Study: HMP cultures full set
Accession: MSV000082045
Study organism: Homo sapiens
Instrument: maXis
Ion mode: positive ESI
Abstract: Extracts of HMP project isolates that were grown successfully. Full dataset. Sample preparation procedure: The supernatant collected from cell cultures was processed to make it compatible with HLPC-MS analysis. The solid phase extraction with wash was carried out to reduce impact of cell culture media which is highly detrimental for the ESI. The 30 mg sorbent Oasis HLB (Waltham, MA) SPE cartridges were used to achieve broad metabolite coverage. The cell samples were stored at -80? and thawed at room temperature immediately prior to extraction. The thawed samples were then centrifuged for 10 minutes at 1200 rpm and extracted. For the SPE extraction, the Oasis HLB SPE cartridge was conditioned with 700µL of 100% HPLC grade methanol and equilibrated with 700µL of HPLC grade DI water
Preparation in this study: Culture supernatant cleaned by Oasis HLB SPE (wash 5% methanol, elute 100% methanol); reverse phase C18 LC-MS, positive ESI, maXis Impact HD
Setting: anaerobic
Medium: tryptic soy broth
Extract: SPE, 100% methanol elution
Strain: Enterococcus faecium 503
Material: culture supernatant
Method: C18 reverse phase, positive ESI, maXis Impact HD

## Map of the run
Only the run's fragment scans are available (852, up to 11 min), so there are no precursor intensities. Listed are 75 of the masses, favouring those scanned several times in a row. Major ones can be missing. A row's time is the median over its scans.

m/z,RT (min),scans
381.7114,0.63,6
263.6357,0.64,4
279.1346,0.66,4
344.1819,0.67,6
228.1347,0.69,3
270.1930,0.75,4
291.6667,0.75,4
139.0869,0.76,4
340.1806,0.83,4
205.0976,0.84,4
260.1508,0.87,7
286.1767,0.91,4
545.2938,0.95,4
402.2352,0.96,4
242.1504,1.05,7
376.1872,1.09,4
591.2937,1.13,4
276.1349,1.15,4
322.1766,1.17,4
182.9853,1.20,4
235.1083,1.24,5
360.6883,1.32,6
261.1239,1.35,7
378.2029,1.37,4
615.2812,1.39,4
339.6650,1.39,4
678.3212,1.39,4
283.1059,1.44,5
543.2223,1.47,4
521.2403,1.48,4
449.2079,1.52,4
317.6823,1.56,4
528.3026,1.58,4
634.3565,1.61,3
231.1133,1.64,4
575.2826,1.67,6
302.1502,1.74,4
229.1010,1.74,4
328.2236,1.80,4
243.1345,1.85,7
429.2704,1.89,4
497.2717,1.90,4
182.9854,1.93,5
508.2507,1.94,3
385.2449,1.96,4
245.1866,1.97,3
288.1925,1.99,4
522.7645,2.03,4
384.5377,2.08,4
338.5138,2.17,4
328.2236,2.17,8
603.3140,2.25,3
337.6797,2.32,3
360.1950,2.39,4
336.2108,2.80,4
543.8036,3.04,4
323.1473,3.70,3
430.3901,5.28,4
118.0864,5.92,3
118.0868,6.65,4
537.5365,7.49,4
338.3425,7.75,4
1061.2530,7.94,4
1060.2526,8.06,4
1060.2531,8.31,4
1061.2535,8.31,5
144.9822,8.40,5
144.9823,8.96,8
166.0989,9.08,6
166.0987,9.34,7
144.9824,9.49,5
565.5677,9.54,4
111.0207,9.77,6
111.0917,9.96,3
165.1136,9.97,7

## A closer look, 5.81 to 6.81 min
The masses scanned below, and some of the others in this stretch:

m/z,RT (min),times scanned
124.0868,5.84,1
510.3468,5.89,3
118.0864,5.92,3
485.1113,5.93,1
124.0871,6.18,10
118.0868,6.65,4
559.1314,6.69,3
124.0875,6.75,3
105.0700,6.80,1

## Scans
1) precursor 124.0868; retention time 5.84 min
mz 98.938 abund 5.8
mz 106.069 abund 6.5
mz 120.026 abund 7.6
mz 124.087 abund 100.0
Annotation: Best ion formula, uncertain: C6H10N3+.

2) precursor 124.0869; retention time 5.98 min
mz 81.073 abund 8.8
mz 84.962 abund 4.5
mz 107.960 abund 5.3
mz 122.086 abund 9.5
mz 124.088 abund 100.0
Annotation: C6H10N3+; most likely C6H9N3 as [M+H]+. No structure assigned.

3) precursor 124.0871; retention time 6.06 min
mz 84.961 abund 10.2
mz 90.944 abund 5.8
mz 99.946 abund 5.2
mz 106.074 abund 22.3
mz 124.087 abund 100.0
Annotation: The ion is C6H10N3+. A better scan would help confirm this.

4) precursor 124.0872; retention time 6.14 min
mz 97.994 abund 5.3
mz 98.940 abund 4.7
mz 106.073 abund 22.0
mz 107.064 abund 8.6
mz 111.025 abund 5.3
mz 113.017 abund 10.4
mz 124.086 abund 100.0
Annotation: Best ion formula, uncertain: C6H10N3+.

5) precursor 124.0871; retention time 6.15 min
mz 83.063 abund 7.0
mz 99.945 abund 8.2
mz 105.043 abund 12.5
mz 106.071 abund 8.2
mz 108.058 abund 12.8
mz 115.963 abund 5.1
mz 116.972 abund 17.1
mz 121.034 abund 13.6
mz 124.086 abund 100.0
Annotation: Best ion formula, uncertain: C6H10N3+.

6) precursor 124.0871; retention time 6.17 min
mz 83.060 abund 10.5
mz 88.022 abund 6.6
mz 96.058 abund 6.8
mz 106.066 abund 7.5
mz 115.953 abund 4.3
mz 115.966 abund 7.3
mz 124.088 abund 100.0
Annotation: Best ion formula, uncertain: C6H10N3+.

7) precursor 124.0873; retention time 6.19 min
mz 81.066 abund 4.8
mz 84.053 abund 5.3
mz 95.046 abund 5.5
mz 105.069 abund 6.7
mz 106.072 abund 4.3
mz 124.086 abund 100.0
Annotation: Best ion formula, uncertain: C6H10N3+. A better scan would help confirm this.

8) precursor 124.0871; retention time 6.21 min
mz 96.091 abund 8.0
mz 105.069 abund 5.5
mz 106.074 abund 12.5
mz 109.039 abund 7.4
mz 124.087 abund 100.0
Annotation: Best ion formula, uncertain: C6H10N3+.

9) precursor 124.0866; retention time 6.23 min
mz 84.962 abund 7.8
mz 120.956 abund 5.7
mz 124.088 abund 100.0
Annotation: The ion is C6H10N3+. A better scan would help confirm this.

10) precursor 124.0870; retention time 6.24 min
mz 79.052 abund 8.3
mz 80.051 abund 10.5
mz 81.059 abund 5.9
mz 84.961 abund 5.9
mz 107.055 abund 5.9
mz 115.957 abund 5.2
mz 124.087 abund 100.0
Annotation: C6H10N3+; most likely C6H9N3 as [M+H]+. No structure assigned.

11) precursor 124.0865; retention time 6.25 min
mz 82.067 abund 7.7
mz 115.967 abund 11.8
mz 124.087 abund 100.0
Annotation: Best ion formula, uncertain: C6H10N3+. A better scan would help confirm this.

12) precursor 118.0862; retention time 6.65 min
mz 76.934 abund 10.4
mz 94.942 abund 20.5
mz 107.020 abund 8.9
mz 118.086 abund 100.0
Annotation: Best ion formula, uncertain: C5H12NO2+.

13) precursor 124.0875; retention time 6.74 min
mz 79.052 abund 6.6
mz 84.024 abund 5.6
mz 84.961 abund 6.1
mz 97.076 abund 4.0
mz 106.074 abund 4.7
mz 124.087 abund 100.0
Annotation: Best ion formula, uncertain: C6H10N3+.

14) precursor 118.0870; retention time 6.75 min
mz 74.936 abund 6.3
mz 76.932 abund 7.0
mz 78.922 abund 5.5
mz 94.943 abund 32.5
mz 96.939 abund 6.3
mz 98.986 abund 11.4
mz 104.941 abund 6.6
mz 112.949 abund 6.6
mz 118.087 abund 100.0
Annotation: Best ion formula, uncertain: C5H12NO2+. A better scan would help confirm this.

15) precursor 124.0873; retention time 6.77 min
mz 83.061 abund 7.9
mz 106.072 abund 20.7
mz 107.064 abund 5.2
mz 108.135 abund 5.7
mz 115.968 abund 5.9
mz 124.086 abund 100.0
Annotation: Best ion formula, uncertain: C6H10N3+.

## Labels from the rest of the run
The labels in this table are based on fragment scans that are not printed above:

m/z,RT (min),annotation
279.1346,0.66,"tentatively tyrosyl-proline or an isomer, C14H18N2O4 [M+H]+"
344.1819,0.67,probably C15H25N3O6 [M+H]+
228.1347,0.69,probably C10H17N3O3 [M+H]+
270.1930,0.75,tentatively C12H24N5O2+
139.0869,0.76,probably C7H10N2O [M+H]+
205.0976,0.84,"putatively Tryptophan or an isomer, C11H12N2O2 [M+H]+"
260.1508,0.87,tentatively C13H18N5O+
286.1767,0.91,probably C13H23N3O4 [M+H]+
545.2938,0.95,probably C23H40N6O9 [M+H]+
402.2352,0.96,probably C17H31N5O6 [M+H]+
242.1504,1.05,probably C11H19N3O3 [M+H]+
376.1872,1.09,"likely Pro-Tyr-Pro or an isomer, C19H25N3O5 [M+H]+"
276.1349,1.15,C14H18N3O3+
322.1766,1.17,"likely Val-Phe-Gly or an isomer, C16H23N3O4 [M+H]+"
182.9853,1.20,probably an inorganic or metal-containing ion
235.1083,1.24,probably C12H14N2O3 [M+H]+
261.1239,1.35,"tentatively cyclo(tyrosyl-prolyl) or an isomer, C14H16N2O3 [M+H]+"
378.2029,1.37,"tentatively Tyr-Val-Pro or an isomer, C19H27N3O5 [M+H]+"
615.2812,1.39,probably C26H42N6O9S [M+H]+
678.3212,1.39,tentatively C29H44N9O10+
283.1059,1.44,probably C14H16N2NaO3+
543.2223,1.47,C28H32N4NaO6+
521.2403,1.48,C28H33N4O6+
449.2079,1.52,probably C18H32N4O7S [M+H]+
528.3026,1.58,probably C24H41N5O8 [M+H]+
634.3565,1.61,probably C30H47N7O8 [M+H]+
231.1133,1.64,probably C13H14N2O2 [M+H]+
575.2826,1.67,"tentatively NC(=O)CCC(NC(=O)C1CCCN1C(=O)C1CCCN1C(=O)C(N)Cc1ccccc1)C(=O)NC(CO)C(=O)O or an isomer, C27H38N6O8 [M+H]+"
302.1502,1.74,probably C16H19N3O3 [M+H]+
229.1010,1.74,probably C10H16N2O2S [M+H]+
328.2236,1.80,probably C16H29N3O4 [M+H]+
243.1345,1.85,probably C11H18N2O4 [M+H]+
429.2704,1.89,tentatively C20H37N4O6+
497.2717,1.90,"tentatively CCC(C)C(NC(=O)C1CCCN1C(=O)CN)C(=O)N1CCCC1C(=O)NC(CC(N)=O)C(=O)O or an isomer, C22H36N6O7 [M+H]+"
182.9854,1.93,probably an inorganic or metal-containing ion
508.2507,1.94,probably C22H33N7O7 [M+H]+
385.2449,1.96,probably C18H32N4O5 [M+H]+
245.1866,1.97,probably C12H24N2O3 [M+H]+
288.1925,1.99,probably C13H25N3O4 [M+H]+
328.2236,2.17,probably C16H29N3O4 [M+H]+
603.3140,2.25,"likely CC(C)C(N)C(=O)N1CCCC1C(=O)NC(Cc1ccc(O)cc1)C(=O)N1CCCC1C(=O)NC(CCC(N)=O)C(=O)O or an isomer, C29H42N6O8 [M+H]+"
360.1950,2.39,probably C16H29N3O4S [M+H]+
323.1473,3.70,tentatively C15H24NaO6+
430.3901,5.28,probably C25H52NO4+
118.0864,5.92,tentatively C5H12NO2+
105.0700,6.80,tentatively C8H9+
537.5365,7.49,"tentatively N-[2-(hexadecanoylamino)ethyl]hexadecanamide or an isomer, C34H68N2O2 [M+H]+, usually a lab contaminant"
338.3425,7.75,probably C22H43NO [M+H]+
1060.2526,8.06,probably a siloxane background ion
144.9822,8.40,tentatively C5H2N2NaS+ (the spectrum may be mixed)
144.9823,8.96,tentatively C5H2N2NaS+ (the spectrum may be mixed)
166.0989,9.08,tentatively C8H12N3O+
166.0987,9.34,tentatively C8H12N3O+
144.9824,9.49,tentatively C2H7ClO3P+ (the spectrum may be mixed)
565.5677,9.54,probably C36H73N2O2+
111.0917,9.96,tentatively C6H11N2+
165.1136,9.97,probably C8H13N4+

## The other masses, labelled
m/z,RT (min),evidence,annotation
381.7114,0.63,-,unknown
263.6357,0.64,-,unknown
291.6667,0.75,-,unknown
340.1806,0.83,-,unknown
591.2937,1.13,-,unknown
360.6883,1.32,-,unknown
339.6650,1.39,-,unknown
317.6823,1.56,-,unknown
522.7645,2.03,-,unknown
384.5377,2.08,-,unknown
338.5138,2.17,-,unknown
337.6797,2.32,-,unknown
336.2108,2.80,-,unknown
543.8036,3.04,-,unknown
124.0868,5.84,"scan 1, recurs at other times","tentatively C6H10N3+ (perhaps background, or a peak's tail)"
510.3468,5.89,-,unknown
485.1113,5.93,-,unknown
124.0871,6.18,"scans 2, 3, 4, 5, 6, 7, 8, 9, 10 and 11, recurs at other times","probably C6H9N3 [M+H]+ (perhaps background, or a peak's tail)"
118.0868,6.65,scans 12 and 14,tentatively C5H12NO2+
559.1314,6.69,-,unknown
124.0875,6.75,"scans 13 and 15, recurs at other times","tentatively C6H10N3+ (perhaps background, or a peak's tail)"
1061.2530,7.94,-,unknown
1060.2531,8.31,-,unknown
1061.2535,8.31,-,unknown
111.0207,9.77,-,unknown